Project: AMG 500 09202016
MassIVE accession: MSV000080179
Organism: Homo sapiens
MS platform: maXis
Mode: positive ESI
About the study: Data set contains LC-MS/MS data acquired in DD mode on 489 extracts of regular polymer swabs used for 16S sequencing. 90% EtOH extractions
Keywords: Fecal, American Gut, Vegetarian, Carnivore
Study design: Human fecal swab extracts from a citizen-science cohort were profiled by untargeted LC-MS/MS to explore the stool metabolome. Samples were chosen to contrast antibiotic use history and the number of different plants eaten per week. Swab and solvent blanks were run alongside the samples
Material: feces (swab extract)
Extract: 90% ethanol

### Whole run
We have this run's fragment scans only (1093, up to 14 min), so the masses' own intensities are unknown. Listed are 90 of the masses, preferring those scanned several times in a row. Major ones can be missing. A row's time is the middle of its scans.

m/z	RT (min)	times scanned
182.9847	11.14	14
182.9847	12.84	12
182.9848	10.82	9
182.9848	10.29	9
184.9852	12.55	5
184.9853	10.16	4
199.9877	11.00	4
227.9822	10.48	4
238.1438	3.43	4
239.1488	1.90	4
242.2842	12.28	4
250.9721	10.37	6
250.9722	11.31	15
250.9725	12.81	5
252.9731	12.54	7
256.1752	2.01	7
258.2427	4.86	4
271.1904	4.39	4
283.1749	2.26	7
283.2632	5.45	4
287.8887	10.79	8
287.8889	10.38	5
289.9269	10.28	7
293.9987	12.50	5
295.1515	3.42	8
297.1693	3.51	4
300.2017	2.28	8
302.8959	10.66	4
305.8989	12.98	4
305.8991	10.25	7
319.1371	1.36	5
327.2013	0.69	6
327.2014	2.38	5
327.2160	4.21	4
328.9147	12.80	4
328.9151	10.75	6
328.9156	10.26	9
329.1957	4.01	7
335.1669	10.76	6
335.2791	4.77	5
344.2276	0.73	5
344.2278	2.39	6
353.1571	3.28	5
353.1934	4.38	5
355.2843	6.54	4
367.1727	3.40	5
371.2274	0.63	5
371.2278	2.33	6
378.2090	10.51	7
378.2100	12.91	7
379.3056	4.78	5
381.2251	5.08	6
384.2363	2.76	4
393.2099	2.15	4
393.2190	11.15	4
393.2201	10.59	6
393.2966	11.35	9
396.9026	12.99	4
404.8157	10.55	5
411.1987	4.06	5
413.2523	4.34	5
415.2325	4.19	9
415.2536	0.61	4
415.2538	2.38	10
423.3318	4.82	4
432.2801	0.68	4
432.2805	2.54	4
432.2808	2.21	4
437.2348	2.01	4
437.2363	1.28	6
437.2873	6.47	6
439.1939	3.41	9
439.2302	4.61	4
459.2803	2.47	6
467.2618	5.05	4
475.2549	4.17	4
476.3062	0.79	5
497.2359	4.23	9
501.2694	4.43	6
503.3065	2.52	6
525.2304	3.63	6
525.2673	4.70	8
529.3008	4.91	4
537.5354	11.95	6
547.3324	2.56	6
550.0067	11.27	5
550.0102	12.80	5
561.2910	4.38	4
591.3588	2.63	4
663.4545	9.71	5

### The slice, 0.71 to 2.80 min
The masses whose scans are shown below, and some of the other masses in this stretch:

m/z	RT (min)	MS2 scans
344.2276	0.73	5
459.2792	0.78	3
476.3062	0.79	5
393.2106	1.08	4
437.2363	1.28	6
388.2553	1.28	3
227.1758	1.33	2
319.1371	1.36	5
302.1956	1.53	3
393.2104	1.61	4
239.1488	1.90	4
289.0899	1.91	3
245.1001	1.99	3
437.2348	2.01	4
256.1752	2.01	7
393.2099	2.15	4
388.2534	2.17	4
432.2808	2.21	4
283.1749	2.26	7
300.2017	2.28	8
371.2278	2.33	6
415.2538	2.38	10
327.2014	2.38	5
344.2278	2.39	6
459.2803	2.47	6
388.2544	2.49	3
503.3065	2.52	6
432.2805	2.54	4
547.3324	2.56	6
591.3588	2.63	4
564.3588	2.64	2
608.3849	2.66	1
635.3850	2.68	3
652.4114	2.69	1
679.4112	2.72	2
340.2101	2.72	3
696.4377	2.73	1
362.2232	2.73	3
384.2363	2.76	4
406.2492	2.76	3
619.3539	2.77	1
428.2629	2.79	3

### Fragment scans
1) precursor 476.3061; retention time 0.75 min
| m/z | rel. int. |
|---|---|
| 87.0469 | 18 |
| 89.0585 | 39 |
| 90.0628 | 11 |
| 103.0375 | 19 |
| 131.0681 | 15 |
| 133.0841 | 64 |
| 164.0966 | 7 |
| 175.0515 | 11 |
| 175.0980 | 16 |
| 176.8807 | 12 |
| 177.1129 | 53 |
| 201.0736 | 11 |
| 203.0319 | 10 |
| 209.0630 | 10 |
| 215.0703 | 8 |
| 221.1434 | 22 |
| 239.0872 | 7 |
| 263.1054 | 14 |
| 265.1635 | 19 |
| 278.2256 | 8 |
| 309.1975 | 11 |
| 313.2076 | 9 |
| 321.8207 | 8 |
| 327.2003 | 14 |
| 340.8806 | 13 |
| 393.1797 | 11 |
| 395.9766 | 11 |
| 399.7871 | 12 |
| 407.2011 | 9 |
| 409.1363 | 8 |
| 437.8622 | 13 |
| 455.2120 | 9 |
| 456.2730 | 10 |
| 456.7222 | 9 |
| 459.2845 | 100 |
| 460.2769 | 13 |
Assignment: The ion is C20H46NO11+.

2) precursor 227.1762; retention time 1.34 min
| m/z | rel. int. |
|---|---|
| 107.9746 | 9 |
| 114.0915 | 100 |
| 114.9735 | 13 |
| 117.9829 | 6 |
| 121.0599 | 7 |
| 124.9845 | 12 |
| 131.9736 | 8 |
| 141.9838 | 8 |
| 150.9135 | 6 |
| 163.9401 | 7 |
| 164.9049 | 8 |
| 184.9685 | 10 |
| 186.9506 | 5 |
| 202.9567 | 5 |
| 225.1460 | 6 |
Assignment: Ion formula probably C12H23N2O2+. This scan alone may not settle the call.
Peaks:
114.0915: C6H12NO+

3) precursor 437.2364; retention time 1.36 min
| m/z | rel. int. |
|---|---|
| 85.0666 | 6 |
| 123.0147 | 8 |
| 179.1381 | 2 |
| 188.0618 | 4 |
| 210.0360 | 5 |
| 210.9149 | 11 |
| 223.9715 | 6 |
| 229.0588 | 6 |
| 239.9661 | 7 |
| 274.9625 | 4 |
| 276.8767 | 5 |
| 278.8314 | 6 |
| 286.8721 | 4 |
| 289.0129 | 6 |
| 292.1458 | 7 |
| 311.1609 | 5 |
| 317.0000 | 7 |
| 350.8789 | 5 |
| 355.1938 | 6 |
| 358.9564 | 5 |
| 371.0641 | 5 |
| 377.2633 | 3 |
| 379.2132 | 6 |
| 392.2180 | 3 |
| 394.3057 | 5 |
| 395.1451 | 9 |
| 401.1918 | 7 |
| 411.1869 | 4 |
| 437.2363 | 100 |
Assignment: Ion formula probably C18H38NaO10+. This ion alone may not settle the call.

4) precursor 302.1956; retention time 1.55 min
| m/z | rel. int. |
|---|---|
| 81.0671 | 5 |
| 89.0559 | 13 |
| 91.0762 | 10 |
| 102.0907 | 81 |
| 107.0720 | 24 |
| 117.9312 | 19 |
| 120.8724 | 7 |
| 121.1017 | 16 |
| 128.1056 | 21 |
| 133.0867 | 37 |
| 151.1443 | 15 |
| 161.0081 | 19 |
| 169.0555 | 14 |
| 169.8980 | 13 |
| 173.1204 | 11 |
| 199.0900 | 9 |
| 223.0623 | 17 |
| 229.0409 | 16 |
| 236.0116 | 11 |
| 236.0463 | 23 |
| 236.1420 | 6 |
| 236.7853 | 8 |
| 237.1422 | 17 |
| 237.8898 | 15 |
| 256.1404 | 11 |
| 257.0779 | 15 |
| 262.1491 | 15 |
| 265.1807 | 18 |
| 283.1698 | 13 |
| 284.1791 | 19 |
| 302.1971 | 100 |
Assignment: Ion formula probably C15H28NO5+.

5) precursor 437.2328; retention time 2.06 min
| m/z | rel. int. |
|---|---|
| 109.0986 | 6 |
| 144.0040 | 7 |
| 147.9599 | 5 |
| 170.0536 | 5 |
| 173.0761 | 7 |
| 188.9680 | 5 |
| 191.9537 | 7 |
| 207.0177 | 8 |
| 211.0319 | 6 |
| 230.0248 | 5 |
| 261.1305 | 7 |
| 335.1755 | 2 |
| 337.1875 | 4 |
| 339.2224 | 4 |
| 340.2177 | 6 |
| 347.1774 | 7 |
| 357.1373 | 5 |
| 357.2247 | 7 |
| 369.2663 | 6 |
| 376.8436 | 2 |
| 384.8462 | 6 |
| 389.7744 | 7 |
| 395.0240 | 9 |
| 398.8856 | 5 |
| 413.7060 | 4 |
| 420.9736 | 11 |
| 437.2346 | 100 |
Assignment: Ion formula probably C18H38NaO10+. This ion alone may not settle the call.

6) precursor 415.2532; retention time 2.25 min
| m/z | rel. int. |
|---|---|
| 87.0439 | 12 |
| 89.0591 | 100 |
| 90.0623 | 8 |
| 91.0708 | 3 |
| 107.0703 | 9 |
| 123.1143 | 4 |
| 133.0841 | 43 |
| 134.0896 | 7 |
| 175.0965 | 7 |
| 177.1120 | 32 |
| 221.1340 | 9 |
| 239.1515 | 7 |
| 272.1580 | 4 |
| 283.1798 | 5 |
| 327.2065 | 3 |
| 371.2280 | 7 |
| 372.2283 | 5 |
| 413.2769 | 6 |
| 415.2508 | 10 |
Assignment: [M+H]+ of C18H38O10, probably Nonaethylene glycol, OCCOCCOCCOCCOCCOCCOCCOCCOCCO. Class: Organooxygen compounds. This scan alone may not settle the call.
Ranked candidates for C18H38O10 [M+H]+:
Nonaethylene glycol, OCCOCCOCCOCCOCCOCCOCCOCCOCCO, p=0.90
none of these, p=0.10
Peaks:
415.2508: precursor
371.2280: C16H35O9+ (C2H4O lost)
177.1120: C8H17O4+
175.0965: C8H15O4+
107.0703: C4H11O3+
89.0591: C4H9O2+
87.0439: C4H7O2+

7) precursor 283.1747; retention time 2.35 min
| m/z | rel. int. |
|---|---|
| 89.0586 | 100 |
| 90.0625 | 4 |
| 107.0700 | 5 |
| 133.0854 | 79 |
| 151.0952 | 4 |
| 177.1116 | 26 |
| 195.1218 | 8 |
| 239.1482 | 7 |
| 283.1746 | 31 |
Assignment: [M+H]+, C12H26O7, OCCOCCOCCOCCOCCOCCO, Hexaethylene glycol [level 2].
Peaks:
283.1746: precursor
239.1482: C10H23O6+ (C2H4O lost)
195.1218: C8H19O5+ (C4H8O2 lost)
177.1116: C8H17O4+
151.0952: C6H15O4+
133.0854: C6H13O3+
89.0586: C4H9O2+

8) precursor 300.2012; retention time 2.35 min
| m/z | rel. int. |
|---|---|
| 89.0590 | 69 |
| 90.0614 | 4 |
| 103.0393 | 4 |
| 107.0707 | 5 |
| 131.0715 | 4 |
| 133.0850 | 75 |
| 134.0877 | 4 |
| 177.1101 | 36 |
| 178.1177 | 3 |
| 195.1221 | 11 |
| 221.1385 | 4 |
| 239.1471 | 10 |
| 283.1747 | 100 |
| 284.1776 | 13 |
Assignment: Appears at about the same time as scan 7, and the two masses fit one molecule, C12H26O7, as [M+H]+ there and [M+NH4]+ here. Hexaethylene glycol, OCCOCCOCCOCCOCCOCCO; C12H26O7, [M+NH4]+. No standard was run.
Ranked candidates for C12H26O7 [M+NH4]+:
Hexaethylene glycol, OCCOCCOCCOCCOCCOCCO, p=0.92
none of these, p=0.08
Peaks:
283.1747: C12H27O7+ (NH3 lost)
239.1471: C10H23O6+ (C2H7NO lost)
221.1385: C10H21O5+
195.1221: C8H19O5+
133.0850: C6H13O3+
107.0707: C4H11O3+
103.0393: C4H7O3+
89.0590: C4H9O2+

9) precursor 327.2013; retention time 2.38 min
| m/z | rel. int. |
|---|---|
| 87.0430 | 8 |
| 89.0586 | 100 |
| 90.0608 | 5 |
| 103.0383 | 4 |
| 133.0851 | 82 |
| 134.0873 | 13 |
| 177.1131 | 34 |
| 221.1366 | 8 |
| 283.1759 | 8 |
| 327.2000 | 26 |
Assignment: heptaethylene glycol, OCCOCCOCCOCCOCCOCCOCCO or a close isomer (C14H30O8, [M+H]+). Class: Organooxygen compounds.
Ranked candidates for C14H30O8 [M+H]+:
heptaethylene glycol, OCCOCCOCCOCCOCCOCCOCCO, p=0.48
none of these, p=0.52
Peaks:
327.2000: precursor
283.1759: C12H27O7+ (C2H4O lost)
221.1366: C10H21O5+
133.0851: C6H13O3+
103.0383: C4H7O3+
89.0586: C4H9O2+
87.0430: C4H7O2+

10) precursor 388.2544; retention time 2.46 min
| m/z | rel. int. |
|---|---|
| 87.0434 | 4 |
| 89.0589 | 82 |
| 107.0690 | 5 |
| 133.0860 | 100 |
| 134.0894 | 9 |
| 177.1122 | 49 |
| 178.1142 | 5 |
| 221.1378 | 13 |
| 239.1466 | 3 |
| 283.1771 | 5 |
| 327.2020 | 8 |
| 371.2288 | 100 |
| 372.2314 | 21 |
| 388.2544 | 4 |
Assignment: Octaethylene glycol, OCCOCCOCCOCCOCCOCCOCCOCCO; C16H34O9, [M+NH4]+. No standard was run.
Ranked candidates for C16H34O9 [M+NH4]+:
Octaethylene glycol, OCCOCCOCCOCCOCCOCCOCCOCCO, p=0.91
none of these, p=0.09
Peaks:
388.2544: precursor
371.2288: C16H35O9+ (NH3 lost)
327.2020: C14H31O8+ (C2H7NO lost)
177.1122: C8H17O4+
133.0860: C6H13O3+
89.0589: C4H9O2+
87.0434: C4H7O2+

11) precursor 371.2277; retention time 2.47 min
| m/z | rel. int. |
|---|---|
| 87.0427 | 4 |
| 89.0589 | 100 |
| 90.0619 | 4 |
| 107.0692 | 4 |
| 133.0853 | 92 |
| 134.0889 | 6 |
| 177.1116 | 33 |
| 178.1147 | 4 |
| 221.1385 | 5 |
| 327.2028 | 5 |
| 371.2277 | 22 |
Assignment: The ion is C16H35O9+. Class: Organooxygen compounds.
Peaks:
371.2277: precursor
327.2028: C14H31O8+ (C2H4O lost)
221.1385: C10H21O5+
177.1116: C8H17O4+
133.0853: C6H13O3+
89.0589: C4H9O2+

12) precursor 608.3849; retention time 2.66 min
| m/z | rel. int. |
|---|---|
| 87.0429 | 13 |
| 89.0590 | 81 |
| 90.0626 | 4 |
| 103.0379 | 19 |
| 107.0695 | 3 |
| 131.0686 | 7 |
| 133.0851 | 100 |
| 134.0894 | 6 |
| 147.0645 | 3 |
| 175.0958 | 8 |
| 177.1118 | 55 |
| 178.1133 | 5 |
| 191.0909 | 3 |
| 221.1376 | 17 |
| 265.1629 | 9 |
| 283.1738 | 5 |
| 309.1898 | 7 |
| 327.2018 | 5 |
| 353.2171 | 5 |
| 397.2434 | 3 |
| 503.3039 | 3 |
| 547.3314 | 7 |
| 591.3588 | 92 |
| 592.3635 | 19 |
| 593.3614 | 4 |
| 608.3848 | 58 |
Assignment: C26H54O14, [M+NH4]+: HO-PEG13-OH or an isomer (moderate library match). O(CCOCCOCCOCCOCCO)CCOCCOCCOCCOCCOCCOCCOCCO.
Peaks:
608.3848: precursor
309.1898: C14H29O7+
265.1629: C12H25O6+
221.1376: C10H21O5+
177.1118: C8H17O4+
133.0851: C6H13O3+
89.0590: C4H9O2+
87.0429: C4H7O2+

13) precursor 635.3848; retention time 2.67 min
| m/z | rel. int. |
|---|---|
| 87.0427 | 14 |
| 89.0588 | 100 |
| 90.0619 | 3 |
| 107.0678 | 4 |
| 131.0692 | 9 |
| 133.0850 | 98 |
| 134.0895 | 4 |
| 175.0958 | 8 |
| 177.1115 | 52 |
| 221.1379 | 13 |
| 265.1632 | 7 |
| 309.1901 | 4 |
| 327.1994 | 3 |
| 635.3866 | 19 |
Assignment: The ion is C28H59O15+. Class: Organooxygen compounds.
Peaks:
635.3866: precursor
265.1632: C12H25O6+
221.1379: C10H21O5+
177.1115: C8H17O4+
175.0958: C8H15O4+
133.0850: C6H13O3+
131.0692: C6H11O3+
89.0588: C4H9O2+

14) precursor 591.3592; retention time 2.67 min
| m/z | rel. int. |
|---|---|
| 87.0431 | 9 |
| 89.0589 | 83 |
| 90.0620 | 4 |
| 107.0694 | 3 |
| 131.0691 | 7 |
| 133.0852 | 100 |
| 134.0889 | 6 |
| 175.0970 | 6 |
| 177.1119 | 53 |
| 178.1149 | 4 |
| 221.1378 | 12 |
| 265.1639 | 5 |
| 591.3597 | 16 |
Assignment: Appears at about the same time as scan 12, and together they fit one molecule, C26H54O14, as [M+NH4]+ there and [M+H]+ here. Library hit: HO-PEG13-OH; C26H54O14; [M+H]+; OCCOCCOCCOCCOCCOCCOCCOCCOCCOCCOCCOCCOCCO.
Peaks:
591.3597: precursor
265.1639: C12H25O6+
221.1378: C10H21O5+
177.1119: C8H17O4+
175.0970: C8H15O4+
133.0852: C6H13O3+
131.0691: C6H11O3+
89.0589: C4H9O2+
87.0431: C4H7O2+

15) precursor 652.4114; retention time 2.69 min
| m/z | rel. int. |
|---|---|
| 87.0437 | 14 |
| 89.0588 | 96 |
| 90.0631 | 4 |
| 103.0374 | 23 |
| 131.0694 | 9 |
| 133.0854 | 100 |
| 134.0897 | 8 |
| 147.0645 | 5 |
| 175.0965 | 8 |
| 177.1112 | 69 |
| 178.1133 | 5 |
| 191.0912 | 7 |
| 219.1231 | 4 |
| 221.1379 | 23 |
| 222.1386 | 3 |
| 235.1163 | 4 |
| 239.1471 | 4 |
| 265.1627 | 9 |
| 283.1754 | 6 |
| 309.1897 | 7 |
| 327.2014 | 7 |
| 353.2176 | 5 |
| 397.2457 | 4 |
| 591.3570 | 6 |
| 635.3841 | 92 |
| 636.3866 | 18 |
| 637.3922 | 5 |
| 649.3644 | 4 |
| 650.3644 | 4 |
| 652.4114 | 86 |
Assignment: [M+NH4]+ of C28H58O15. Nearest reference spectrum HO-PEG14-OH, OCCOCCOCCOCCOCCOCCOCCOCCOCCOCCOCCOCCOCCOCCO; the fit is partial, so an isomer is as likely.
Peaks:
652.4114: precursor
353.2176: C16H33O8+
221.1379: C10H21O5+
177.1112: C8H17O4+
175.0965: C8H15O4+
133.0854: C6H13O3+
131.0694: C6H11O3+
89.0588: C4H9O2+
87.0437: C4H7O2+

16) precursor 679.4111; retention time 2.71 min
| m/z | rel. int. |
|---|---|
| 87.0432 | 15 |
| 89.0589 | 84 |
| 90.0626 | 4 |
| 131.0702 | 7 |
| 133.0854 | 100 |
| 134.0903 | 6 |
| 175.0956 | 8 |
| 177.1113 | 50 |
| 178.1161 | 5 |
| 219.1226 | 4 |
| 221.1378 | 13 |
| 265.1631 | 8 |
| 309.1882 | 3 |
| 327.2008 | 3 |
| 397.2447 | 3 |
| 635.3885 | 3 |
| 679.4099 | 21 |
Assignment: The ion is C30H63O16+.
Peaks:
679.4099: precursor
265.1631: C12H25O6+
221.1378: C10H21O5+
219.1226: C10H19O5+
177.1113: C8H17O4+
175.0956: C8H15O4+
133.0854: C6H13O3+
131.0702: C6H11O3+
89.0589: C4H9O2+
87.0432: C4H7O2+

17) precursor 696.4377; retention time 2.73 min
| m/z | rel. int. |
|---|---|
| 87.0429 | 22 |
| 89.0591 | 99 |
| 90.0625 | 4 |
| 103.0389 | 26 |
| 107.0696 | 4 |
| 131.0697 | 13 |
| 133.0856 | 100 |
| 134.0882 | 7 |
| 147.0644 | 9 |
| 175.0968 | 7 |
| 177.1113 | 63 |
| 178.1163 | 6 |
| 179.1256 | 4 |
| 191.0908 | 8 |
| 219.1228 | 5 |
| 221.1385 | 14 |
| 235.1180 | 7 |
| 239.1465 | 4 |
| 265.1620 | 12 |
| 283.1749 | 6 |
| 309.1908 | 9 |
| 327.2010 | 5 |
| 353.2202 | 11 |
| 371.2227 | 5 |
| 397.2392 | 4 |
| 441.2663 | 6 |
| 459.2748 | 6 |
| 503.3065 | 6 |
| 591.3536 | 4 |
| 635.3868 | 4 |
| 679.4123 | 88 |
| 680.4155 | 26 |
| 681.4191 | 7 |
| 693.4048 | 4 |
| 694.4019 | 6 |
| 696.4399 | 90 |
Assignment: [M+NH4]+ of C30H62O16, probably HO-PEG15-OH, OCCOCCOCCOCCOCCOCCOCCOCCOCCOCCOCCOCCOCCOCCOCCO.
Ranked candidates for C30H62O16 [M+NH4]+:
HO-PEG15-OH, OCCOCCOCCOCCOCCOCCOCCOCCOCCOCCOCCOCCOCCOCCOCCO, p=0.74
none of these, p=0.26
Peaks:
696.4399: precursor
679.4123: C30H63O16+ (NH3 lost)
635.3868: C28H59O15+ (C2H7NO lost)
503.3065: C22H47O12+
371.2227: C23H31O4+
353.2202: C19H31NO5+•
327.2010: C14H31O8+
309.1908: C14H29O7+
283.1749: C12H27O7+
235.1180: C10H19O6+
221.1385: C10H21O5+
219.1228: C10H19O5+
191.0908: C8H15O5+
177.1113: C8H17O4+
175.0968: C8H15O4+
147.0644: C6H11O4+
133.0856: C6H13O3+
131.0697: C6H11O3+
103.0389: C4H7O3+
89.0591: C4H9O2+
87.0429: C4H7O2+

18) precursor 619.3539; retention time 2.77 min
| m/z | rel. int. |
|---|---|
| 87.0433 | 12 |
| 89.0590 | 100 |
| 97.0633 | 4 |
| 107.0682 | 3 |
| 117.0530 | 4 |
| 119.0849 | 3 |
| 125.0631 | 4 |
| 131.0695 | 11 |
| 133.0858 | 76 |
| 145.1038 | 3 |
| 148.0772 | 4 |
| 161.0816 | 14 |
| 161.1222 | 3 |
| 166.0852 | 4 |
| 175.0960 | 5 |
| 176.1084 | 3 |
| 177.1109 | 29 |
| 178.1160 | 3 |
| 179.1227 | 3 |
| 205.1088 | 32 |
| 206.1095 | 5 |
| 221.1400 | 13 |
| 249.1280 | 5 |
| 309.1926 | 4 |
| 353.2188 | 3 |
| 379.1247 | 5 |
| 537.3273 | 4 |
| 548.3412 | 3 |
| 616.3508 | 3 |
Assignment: Likely formula C27H54O15 ([M+H]+, ion C27H55O15+).
Ranked candidates for C27H54O15 [M+H]+:
O=C(O)CCOCCOCCOCCOCCOCCOCCOCCOCCOCCOCCOCCOCCO, p=0.23
COC(=O)COCCOCCOCCOCCOCCOCCOCCOCCOCCOCCOCCOCCO, p=0.17
none of these, p=0.60
Peaks:
249.1280: C18H17O+
177.1109: C8H17O4+
175.0960: C8H15O4+
161.0816: C7H13O4+
133.0858: C6H13O3+
131.0695: C6H11O3+
89.0590: C4H9O2+
87.0433: C4H7O2+

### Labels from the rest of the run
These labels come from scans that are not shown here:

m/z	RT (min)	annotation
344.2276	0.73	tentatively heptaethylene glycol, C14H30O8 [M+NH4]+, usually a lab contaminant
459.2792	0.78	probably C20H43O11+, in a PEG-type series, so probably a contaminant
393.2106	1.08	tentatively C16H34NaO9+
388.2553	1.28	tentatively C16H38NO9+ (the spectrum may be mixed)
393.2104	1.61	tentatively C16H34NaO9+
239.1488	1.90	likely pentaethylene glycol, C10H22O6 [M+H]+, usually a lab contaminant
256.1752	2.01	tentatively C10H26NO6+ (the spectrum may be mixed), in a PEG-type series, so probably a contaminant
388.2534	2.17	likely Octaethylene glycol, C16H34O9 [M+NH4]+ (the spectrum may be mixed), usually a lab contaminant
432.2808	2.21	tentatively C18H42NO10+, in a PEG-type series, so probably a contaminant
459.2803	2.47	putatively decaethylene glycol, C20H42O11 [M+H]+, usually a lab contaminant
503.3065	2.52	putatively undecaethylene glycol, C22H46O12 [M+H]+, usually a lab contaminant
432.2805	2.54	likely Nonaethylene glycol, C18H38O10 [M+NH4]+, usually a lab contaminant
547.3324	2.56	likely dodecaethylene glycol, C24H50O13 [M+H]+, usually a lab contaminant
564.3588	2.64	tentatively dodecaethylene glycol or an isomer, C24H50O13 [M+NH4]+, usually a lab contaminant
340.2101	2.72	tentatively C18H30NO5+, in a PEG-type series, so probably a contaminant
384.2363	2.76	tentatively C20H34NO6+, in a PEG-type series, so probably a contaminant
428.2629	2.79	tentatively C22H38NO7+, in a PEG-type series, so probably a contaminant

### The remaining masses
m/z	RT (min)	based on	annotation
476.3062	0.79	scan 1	probably C20H46NO11+
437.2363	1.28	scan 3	tentatively C18H38NaO10+
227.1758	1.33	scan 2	tentatively C12H23N2O2+
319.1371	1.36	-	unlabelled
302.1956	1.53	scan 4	tentatively C15H28NO5+
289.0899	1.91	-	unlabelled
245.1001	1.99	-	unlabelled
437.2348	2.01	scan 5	tentatively C18H38NaO10+
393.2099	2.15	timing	probably [M+Na]+ of the molecule that gives 388.2534 (likely Octaethylene glycol), usually a lab contaminant
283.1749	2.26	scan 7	putatively Hexaethylene glycol, C12H26O7 [M+H]+, usually a lab contaminant
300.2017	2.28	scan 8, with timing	probably [M+NH4]+ of the molecule that gives 283.1749 (putatively Hexaethylene glycol), usually a lab contaminant
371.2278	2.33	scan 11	C16H35O9+, in a PEG-type series, so probably a contaminant
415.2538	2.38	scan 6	likely Nonaethylene glycol, C18H38O10 [M+H]+, usually a lab contaminant
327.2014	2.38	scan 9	heptaethylene glycol or an isomer, C14H30O8 [M+H]+, usually a lab contaminant
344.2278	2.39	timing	probably [M+NH4]+ of the molecule that gives 327.2014 (heptaethylene glycol or an isomer), usually a lab contaminant
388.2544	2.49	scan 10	Octaethylene glycol, C16H34O9 [M+NH4]+, usually a lab contaminant
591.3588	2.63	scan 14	putatively HO-PEG13-OH, C26H54O14 [M+H]+, usually a lab contaminant
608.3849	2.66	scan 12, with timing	probably [M+NH4]+ of the molecule that gives 591.3588 (putatively HO-PEG13-OH), usually a lab contaminant
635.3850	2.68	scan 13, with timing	probably [M+H]+ of the molecule that gives 652.4114 (tentatively HO-PEG14-OH or an isomer), usually a lab contaminant
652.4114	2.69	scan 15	tentatively HO-PEG14-OH or an isomer, C28H58O15 [M+NH4]+, usually a lab contaminant
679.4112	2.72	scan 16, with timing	probably [M+H]+ of the molecule that gives 696.4377 (likely HO-PEG15-OH), usually a lab contaminant
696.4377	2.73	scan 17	likely HO-PEG15-OH, C30H62O16 [M+NH4]+, usually a lab contaminant
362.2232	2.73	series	probably a PEG-type polymer or detergent, one of a series 44.026 Da apart in neutral mass
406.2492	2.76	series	probably a PEG-type polymer or detergent, one of a series 44.026 Da apart in neutral mass
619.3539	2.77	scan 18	probably C27H54O15 [M+H]+

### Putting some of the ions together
- At 2.17 min, 2 masses probably come from one molecule, likely Octaethylene glycol (C16H34O9), usually a lab contaminant: 388.2534 [M+NH4]+ and 393.2099 [M+Na]+.
- At 2.26 min, 2 masses probably come from one molecule, putatively Hexaethylene glycol (C12H26O7), usually a lab contaminant: 283.1749 [M+H]+ and 300.2017 [M+NH4]+.
- At 2.38 min, 2 masses probably come from one molecule, heptaethylene glycol or an isomer (C14H30O8), usually a lab contaminant: 327.2014 [M+H]+ and 344.2278 [M+NH4]+.
- At 2.63 min, 2 masses probably come from one molecule, putatively HO-PEG13-OH (C26H54O14), usually a lab contaminant: 591.3588 [M+H]+ and 608.3849 [M+NH4]+.
- At 2.69 min, 2 masses probably come from one molecule, tentatively HO-PEG14-OH or an isomer (C28H58O15), usually a lab contaminant: 652.4114 [M+NH4]+ and 635.3850 [M+H]+.
- At 2.73 min, 2 masses probably come from one molecule, likely HO-PEG15-OH (C30H62O16), usually a lab contaminant: 696.4377 [M+NH4]+ and 679.4112 [M+H]+.